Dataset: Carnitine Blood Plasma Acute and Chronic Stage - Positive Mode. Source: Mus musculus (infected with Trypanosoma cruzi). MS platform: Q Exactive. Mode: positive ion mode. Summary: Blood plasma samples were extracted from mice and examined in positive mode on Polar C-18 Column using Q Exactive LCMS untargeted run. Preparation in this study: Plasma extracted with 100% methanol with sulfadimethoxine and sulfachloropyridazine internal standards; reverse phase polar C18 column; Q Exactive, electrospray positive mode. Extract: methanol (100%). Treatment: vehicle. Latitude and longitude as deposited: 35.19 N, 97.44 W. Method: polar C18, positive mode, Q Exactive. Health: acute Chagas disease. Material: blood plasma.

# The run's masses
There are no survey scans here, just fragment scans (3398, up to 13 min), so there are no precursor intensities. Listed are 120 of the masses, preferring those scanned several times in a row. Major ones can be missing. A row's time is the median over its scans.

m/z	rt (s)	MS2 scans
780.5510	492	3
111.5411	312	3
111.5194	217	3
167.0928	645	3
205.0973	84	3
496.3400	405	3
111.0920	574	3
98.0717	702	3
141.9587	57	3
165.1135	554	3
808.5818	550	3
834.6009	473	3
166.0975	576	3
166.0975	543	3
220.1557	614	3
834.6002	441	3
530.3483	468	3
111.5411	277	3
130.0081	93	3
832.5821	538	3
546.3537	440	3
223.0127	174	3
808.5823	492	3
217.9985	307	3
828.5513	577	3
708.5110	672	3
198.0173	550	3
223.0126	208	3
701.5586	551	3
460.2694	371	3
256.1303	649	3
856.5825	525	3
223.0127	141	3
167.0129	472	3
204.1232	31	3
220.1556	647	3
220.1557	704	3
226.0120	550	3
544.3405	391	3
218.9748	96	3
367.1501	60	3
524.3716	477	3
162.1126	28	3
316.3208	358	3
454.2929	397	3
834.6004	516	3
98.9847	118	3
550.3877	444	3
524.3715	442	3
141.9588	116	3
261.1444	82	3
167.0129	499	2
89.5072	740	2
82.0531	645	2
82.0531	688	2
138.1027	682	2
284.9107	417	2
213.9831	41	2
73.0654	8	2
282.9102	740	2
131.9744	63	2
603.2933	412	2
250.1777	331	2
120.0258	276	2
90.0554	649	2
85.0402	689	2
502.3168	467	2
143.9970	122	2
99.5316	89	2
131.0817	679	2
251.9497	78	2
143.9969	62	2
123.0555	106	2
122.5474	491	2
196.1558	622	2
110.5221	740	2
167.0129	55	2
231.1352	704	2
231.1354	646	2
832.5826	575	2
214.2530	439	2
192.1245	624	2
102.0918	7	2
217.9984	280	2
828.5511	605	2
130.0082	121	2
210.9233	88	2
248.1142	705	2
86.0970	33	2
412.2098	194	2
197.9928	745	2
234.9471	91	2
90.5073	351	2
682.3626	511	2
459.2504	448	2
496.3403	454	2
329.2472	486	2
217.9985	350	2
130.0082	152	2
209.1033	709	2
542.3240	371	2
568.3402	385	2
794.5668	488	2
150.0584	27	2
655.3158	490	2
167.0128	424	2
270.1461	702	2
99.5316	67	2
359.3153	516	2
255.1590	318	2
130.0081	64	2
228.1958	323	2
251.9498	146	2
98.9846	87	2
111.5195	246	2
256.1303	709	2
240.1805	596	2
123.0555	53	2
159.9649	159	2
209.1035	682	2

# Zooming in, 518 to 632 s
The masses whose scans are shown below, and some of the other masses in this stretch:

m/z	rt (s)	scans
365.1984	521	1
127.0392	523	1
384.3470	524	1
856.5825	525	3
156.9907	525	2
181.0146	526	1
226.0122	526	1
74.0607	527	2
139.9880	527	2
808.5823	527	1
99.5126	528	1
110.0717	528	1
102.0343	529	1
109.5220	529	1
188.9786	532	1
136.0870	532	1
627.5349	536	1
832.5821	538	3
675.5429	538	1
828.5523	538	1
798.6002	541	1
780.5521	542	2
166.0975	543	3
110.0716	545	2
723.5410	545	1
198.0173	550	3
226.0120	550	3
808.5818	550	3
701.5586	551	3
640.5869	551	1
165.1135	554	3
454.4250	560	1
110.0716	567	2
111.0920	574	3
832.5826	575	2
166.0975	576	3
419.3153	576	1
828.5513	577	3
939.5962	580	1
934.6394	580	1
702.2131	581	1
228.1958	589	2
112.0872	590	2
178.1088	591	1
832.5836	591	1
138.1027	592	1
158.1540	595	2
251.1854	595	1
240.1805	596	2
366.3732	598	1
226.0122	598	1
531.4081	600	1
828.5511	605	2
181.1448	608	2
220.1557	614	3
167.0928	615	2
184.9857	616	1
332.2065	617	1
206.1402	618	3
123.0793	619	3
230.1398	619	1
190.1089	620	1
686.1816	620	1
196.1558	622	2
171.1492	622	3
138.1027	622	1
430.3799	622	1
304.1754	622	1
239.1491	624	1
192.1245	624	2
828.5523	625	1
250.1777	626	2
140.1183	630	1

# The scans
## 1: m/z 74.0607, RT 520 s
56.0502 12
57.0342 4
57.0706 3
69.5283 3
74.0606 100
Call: Ion formula probably C3H8NO+. (p = 0.89).
Fragment ions:
  74.0606 precursor
  57.0342 C3H5O+ (loss of NH3)
  56.0502 C3H6N+ (loss of H2O)
Chance of each structure for C3H7NO [M+H]+:
  2-aminoprop-2-en-1-ol, C=C(N)CO (0.15)
  N-Methylacetamide, CNC(C)=O (0.11)
  Propanamide, CCC(N)=O (0.09)
  3-aminoprop-2-en-1-ol, NC=CCO (0.08)
  Aminoacetone, CC(=O)CN (0.07)
  none of these (0.50)

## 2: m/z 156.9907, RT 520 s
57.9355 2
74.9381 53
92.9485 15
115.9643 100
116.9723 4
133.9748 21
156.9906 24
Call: Reads as inorganic or metal-containing ion. (p = 0.80)

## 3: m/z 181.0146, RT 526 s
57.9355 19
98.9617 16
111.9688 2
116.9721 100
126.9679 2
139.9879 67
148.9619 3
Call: Reads as inorganic or metal-containing ion. (p = 0.80)

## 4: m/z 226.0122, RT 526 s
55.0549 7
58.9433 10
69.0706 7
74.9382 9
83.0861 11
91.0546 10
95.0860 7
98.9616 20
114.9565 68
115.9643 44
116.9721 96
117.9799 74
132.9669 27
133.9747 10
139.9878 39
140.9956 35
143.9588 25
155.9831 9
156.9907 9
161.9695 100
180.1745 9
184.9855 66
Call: Reads as inorganic or metal-containing ion. (p = 0.80)

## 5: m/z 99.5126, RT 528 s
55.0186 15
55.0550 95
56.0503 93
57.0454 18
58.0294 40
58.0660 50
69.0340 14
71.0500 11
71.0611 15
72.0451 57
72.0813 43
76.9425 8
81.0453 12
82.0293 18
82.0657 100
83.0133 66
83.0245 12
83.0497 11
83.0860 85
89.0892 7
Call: Unassigned.

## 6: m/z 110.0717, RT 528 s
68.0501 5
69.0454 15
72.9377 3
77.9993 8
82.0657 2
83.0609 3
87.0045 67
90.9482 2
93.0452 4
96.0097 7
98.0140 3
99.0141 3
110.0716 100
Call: C5H8N3+; most likely C5H7N3 as [M+H]+. No structure assigned.

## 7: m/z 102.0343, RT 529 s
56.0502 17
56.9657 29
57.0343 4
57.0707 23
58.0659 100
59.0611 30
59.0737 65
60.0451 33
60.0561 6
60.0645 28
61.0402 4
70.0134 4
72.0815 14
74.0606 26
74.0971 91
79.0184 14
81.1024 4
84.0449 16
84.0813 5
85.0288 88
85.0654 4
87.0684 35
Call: Unassigned.

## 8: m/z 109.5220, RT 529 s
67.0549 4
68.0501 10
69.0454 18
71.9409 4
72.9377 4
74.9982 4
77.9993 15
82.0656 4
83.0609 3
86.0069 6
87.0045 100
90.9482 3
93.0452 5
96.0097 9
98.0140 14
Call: No annotation.

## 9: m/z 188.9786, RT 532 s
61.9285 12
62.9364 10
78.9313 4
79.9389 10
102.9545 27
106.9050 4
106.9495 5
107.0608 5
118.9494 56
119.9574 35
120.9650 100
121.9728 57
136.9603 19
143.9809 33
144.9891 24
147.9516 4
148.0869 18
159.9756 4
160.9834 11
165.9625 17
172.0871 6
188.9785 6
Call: Reads as inorganic or metal-containing ion. (p = 0.80)

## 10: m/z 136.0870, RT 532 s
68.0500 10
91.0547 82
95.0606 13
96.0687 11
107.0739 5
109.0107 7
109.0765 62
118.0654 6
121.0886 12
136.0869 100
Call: Ion formula C7H10N3+; adduct and structure open. (p = 1.00).
Fragment ions:
  136.0869 precursor
  109.0765 C6H9N2+ (loss of HCN)
  95.0606 C5H7N2+ (loss of C2H3N)
  68.0500 C4H6N+ (loss of C3H4N2)

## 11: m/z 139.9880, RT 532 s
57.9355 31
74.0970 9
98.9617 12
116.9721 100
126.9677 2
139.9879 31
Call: Reads as nickel adduct ion (NiC4H6N2+). (p = 0.60)

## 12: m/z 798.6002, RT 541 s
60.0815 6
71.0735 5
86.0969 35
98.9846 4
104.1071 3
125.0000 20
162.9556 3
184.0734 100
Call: Ion formula C45H85NO8P+; adduct and structure open. (p = 0.99). Class: Glycerophospholipids.
Fragment ions:
  184.0734 C5H15NO4P+
  125.0000 C2H6O4P+
  86.0969 C5H12N+
  60.0815 C3H10N+

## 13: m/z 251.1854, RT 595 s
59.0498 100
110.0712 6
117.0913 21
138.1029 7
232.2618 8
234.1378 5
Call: [M+H]+ of C12H26O5; best candidate, uncertain: Tetrapropylene glycol, CC(O)COC(C)COC(C)COC(C)CO. (p = 0.63). Class: Organooxygen compounds.
Fragment ions:
  117.0913 C6H13O2+
  59.0498 C3H7O+
Chance of each structure for C12H26O5 [M+H]+:
  Tetrapropylene glycol, CC(O)COC(C)COC(C)COC(C)CO (0.63)
  CC(O)COC(C)COCC(C)OCC(C)O (0.05)
  none of these (0.32)

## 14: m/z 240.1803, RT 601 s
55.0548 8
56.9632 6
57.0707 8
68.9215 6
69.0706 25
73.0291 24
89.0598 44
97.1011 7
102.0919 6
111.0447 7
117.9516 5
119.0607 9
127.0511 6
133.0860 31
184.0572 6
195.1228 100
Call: [M+NH4]+ of C10H22O5, probably 3,6,9,12-Tetraoxatetradecan-1-ol, CCOCCOCCOCCOCCO. (p = 0.72). Class: Organooxygen compounds. This scan alone may not settle the call.
Fragment ions:
  195.1228 C8H19O5+ (loss of C2H7N)
  111.0447 C6H7O2+
  97.1011 C7H13+
  89.0598 C4H9O2+
  73.0291 C3H5O2+
  69.0706 C5H9+
  57.0707 C4H9+
  55.0548 C4H7+
Chance of each structure for C10H22O5 [M+NH4]+:
  3,6,9,12-Tetraoxatetradecan-1-ol, CCOCCOCCOCCOCCO (0.72)
  none of these (0.28)

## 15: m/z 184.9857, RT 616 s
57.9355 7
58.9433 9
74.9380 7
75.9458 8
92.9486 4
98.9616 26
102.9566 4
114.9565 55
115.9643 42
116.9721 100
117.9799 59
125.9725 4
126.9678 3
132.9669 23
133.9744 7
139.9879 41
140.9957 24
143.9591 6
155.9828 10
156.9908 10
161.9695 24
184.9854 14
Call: Reads as inorganic or metal-containing ion. (p = 0.80)

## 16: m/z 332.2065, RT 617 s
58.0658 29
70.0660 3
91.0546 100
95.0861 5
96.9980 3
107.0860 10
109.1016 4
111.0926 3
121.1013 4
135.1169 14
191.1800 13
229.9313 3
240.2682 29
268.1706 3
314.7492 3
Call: Formula candidates: C16H30NO6+, score 0.81. If C16H30NO6+: fragment formulas: 191.1800 C14H23+, 135.1169 C10H15+, 121.1013 C9H13+, 107.0860 C8H11+, 95.0861 C7H11+, 91.0546 C7H7+, 58.0658 C3H8N+.

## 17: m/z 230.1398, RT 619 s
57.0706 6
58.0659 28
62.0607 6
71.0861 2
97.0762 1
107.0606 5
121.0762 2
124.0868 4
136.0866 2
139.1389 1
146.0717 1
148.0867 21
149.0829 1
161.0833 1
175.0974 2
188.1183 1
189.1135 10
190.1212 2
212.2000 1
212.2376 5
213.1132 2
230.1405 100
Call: Ion formula C12H16N5+; adduct and structure open. This scan alone may not settle the call. (p = 0.98).
Fragment ions:
  230.1405 precursor
  213.1132 C12H13N4+ (loss of NH3)
  189.1135 C10H13N4+ (loss of C2H3N)
  188.1183 C11H14N3+ (loss of CH2N2)
  161.0833 C8H9N4+ (loss of C4H7N)
  149.0829 C7H9N4+ (loss of C5H7N)
  148.0867 C8H10N3+ (loss of C4H6N2)
  146.0717 C8H8N3+ (loss of C4H8N2)
  136.0866 C7H10N3+ (loss of C5H6N2)
  124.0868 C6H10N3+
  121.0762 C7H9N2+
  107.0606 C6H7N2+
  97.0762 C5H9N2+
  71.0861 C5H11+
  58.0659 C3H8N+
  57.0706 C4H9+

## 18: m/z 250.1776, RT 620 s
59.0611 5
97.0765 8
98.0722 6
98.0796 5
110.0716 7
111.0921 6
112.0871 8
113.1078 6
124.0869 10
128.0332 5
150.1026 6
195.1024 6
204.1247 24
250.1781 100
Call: C11H20N7+; most likely C11H19N7 as [M+H]+. No structure assigned. This scan alone may not settle the call. (p = 0.73).
Fragment ions:
  250.1781 precursor
  204.1247 C10H14N5+ (loss of CH6N2)
  150.1026 C8H12N3+
  124.0869 C6H10N3+
  113.1078 C6H13N2+
  112.0871 C5H10N3+
  111.0921 C6H11N2+
  110.0716 C5H8N3+
  98.0722 C4H8N3+
  97.0765 C5H9N2+
  59.0611 C2H7N2+
Chance of each structure for C11H19N7 [M+H]+:
  CNN=CNN1CCN(c2cc(C)ncn2)CC1 (0.20)
  CCc1nn(C)c(NCCc2ncn(C)n2)c1N (0.08)
  none of these (0.72)

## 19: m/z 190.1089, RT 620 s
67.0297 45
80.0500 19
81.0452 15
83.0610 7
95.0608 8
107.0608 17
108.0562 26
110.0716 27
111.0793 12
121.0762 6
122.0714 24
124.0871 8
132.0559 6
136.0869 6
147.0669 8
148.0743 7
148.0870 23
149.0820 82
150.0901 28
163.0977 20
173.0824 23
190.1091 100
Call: Ion formula C9H12N5+; adduct and structure open. This scan alone may not settle the call. (p = 0.97).
Fragment ions:
  190.1091 precursor
  173.0824 C9H9N4+ (loss of NH3)
  163.0977 C8H11N4+ (loss of HCN)
  150.0901 C7H10N4+•
  149.0820 C7H9N4+ (loss of C2H3N)
  148.0870 C8H10N3+ (loss of CH2N2)
  147.0669 C7H7N4+ (loss of C2H5N)
  136.0869 C7H10N3+ (loss of C2H2N2)
  132.0559 C7H6N3+ (loss of C2H6N2)
  124.0871 C6H10N3+ (loss of C3H2N2)
  122.0714 C6H8N3+ (loss of C3H4N2)
  121.0762 C7H9N2+ (loss of C2H3N3)
  110.0716 C5H8N3+ (loss of C4H4N2)
  108.0562 C5H6N3+ (loss of C4H6N2)
  107.0608 C6H7N2+ (loss of C3H5N3)
  95.0608 C5H7N2+ (loss of C4H5N3)
  83.0610 C4H7N2+
  81.0452 C4H5N2+
  80.0500 C5H6N+
  67.0297 C3H3N2+

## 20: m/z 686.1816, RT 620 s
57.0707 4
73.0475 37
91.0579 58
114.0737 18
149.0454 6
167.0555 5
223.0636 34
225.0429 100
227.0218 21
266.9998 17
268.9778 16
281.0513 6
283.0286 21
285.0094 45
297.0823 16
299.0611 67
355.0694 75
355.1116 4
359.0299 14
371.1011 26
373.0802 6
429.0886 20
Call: Reads as siloxane background ion. (p = 0.95)

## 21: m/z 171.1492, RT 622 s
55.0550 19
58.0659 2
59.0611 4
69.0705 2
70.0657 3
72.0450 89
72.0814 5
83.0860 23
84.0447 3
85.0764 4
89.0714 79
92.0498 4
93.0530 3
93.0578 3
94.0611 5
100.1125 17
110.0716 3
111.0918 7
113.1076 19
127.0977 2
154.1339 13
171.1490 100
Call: [M+H]+ of C9H18N2O; best candidate, uncertain: 3-Cyclohexyl-1,1-dimethylurea, CN(C)C(=O)NC1CCCCC1. (p = 0.66).
Fragment ions:
  171.1490 precursor
  113.1076 C6H13N2+ (loss of C3H6O)
  111.0918 C6H11N2+ (loss of C3H8O)
  100.1125 C6H14N+ (loss of C3H5NO)
  89.0714 C3H9N2O+ (loss of C6H10)
  85.0764 C4H9N2+ (loss of C5H10O)
  83.0860 C6H11+ (loss of C3H8N2O)
  72.0814 C4H10N+ (loss of C5H9NO)
  72.0450 C3H6NO+ (loss of C6H13N)
  59.0611 C2H7N2+
  55.0550 C4H7+
Chance of each structure for C9H18N2O [M+H]+:
  3-Cyclohexyl-1,1-dimethylurea, CN(C)C(=O)NC1CCCCC1 (0.66)
  none of these (0.34)

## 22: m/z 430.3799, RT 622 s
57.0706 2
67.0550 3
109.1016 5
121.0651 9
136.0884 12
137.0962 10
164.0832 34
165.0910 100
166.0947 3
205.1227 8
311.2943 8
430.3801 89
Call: Small ions: 121.0651 C8H9O+, 109.1016 C8H13+.

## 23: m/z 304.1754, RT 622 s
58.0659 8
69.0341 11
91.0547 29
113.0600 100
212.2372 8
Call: [M+NH4]+ of C14H22O6, probably C=C(C)C(=O)OCCOCCOCCOC(=O)C(=C)C. (p = 0.75). Class: Carboxylic acids and derivatives.
Fragment ions:
  113.0600 C6H9O2+ from *CCOC(=O)C(=C)C
  91.0547 C7H7+
  69.0341 C4H5O+ from *C(=O)C(=C)C
Chance of each structure for C14H22O6 [M+NH4]+:
  C=C(C)C(=O)OCCOCCOCCOC(=O)C(=C)C (0.75)
  none of these (0.25)

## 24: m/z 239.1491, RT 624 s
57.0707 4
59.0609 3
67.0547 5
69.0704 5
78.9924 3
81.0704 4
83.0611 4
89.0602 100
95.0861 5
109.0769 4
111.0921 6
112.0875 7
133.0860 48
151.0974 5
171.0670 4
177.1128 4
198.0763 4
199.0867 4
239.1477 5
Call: [M+H]+ of C10H22O6, probably pentaethylene glycol, OCCOCCOCCOCCOCCO. (p = 0.87). Class: Organooxygen compounds.
Fragment ions:
  239.1477 precursor
  177.1128 C8H17O4+ from *CCOCCOCCOCCO
  151.0974 C6H15O4+ from *OCCOCCOCCO
  133.0860 C6H13O3+ from *CCOCCOCCO
  95.0861 C7H11+
  89.0602 C4H9O2+ from *CCOCCO
  69.0704 C5H9+
  67.0547 C5H7+
  57.0707 C4H9+
Chance of each structure for C10H22O6 [M+H]+:
  pentaethylene glycol, OCCOCCOCCOCCOCCO (0.87)
  none of these (0.13)

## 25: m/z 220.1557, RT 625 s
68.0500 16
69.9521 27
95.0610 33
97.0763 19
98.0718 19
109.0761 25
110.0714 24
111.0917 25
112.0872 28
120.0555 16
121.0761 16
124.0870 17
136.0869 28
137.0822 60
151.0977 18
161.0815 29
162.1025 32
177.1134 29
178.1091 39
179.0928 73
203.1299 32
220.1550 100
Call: Ion formula probably C11H18N5+. (p = 0.52).
Fragment ions:
  220.1550 precursor
  203.1299 C11H15N4+ (loss of NH3)
  178.1091 C8H12N5+ (loss of C3H6)
  162.1025 C9H12N3+ (loss of C2H6N2)
  151.0977 C7H11N4+ (loss of C4H7N)
  137.0822 C6H9N4+ (loss of C5H9N)
  136.0869 C7H10N3+ (loss of C4H8N2)
  124.0870 C6H10N3+ (loss of C5H8N2)
  121.0761 C7H9N2+ (loss of C4H9N3)
  120.0555 C6H6N3+
  112.0872 C5H10N3+
  111.0917 C6H11N2+
  110.0714 C5H8N3+
  109.0761 C6H9N2+
  98.0718 C4H8N3+
  97.0763 C5H9N2+
  95.0610 C5H7N2+
  68.0500 C4H6N+

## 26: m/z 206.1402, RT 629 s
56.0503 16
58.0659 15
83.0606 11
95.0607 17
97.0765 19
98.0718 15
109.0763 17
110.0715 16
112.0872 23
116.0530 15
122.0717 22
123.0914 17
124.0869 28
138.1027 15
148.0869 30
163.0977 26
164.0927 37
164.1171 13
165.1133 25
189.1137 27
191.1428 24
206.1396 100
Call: Ion formula probably C10H16N5+. (p = 0.80).
Fragment ions:
  206.1396 precursor
  189.1137 C10H13N4+ (loss of NH3)
  165.1133 C8H13N4+ (loss of C2H3N)
  164.0927 C7H10N5+ (loss of C3H6)
  163.0977 C8H11N4+ (loss of C2H5N)
  148.0869 C8H10N3+ (loss of C2H6N2)
  138.1027 C7H12N3+ (loss of C3H4N2)
  124.0869 C6H10N3+ (loss of C4H6N2)
  123.0914 C7H11N2+ (loss of C3H5N3)
  122.0717 C6H8N3+ (loss of C4H8N2)
  112.0872 C5H10N3+ (loss of C5H6N2)
  110.0715 C5H8N3+ (loss of C5H8N2)
  109.0763 C6H9N2+ (loss of C4H7N3)
  98.0718 C4H8N3+
  97.0765 C5H9N2+
  95.0607 C5H7N2+
  83.0606 C4H7N2+
  58.0659 C3H8N+
  56.0503 C3H6N+

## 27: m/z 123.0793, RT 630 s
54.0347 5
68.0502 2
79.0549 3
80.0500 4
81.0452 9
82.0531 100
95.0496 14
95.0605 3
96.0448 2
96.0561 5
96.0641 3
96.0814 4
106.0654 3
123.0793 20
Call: Small ions: 95.0496 C6H7O+, 81.0452 C4H5N2+.

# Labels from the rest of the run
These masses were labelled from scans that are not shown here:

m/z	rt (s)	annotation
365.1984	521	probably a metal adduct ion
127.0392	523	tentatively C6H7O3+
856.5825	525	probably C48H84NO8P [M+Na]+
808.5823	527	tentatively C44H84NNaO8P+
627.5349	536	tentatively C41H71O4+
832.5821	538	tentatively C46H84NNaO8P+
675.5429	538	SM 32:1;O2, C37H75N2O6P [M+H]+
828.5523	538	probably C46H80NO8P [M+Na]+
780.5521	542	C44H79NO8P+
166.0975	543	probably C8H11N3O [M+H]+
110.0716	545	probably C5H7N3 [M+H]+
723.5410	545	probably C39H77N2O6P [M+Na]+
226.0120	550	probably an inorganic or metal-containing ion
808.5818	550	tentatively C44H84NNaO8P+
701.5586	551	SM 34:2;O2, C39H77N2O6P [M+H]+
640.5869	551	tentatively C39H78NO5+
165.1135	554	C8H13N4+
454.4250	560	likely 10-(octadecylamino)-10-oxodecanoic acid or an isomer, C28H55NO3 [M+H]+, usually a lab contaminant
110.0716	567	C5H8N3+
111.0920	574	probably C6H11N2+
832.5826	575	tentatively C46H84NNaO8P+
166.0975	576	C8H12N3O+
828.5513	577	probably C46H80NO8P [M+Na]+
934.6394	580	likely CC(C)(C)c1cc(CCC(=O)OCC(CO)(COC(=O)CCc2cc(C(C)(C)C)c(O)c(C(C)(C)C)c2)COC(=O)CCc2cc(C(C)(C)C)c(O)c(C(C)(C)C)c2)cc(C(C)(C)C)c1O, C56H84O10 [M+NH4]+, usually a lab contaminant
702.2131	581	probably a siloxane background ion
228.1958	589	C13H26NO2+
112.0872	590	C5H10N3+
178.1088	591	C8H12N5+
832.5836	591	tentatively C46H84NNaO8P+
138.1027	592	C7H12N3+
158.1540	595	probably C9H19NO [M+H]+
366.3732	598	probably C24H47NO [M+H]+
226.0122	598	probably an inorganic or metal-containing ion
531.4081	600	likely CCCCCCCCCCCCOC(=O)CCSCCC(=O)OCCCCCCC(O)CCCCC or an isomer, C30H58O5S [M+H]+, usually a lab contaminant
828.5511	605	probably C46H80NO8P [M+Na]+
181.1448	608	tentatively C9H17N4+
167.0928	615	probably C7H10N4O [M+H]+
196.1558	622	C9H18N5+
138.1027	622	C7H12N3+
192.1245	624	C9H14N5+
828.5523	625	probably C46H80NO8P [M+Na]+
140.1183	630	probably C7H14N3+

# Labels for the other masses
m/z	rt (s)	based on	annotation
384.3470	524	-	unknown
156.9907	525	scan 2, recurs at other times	probably an inorganic or metal-containing ion (perhaps background, or a peak's tail)
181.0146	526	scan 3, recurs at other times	probably an inorganic or metal-containing ion (perhaps background, or a peak's tail)
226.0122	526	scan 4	probably an inorganic or metal-containing ion
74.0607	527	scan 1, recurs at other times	tentatively C3H8NO+ (perhaps background, or a peak's tail)
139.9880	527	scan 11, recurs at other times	probably a nickel adduct ion (perhaps background, or a peak's tail)
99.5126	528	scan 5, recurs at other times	unknown (perhaps background, or a peak's tail)
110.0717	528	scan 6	probably C5H7N3 [M+H]+
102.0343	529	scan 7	unknown
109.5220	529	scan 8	unknown
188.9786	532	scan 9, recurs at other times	probably an inorganic or metal-containing ion (perhaps background, or a peak's tail)
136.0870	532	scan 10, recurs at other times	C7H10N3+ (perhaps background, or a peak's tail)
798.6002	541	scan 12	C45H85NO8P+
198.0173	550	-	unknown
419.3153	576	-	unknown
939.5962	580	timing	probably [M+Na]+ of the molecule that gives 934.6394 (C56H84O10), usually a lab contaminant
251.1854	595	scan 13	tentatively Tetrapropylene glycol, C12H26O5 [M+H]+, usually a lab contaminant
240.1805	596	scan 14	likely 3,6,9,12-Tetraoxatetradecan-1-ol, C10H22O5 [M+NH4]+, usually a lab contaminant
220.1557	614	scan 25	tentatively C11H18N5+
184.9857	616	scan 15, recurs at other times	probably an inorganic or metal-containing ion (perhaps background, or a peak's tail)
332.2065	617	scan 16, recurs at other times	unknown (perhaps background, or a peak's tail)
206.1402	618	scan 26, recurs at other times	tentatively C10H16N5+ (perhaps background, or a peak's tail)
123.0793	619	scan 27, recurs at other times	unknown (perhaps background, or a peak's tail)
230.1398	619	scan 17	probably C12H16N5+
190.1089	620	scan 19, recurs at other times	probably C9H12N5+ (perhaps background, or a peak's tail)
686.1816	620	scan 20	probably a siloxane background ion
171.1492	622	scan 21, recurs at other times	tentatively 3-Cyclohexyl-1,1-dimethylurea, C9H18N2O [M+H]+ (perhaps background, or a peak's tail)
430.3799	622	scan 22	unknown
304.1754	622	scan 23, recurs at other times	likely C=C(C)C(=O)OCCOCCOCCOC(=O)C(=C)C, C14H22O6 [M+NH4]+, usually a lab contaminant (perhaps background, or a peak's tail)
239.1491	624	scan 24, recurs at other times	likely pentaethylene glycol, C10H22O6 [M+H]+, usually a lab contaminant (perhaps background, or a peak's tail)
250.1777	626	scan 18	probably C11H19N7 [M+H]+

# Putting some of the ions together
- At 580 s, 2 masses probably come from one molecule, likely CC(C)(C)c1cc(CCC(=O)OCC(CO)(COC(=O)CCc2cc(C(C)(C)C)c(O)c(C(C)(C)C)c2)COC(=O)CCc2cc(C(C)(C)C)c(O)c(C(C)(C)C)c2)cc(C(C)(C)C)c1O (C56H84O10), usually a lab contaminant: 934.6394 [M+NH4]+ and 939.5962 [M+Na]+.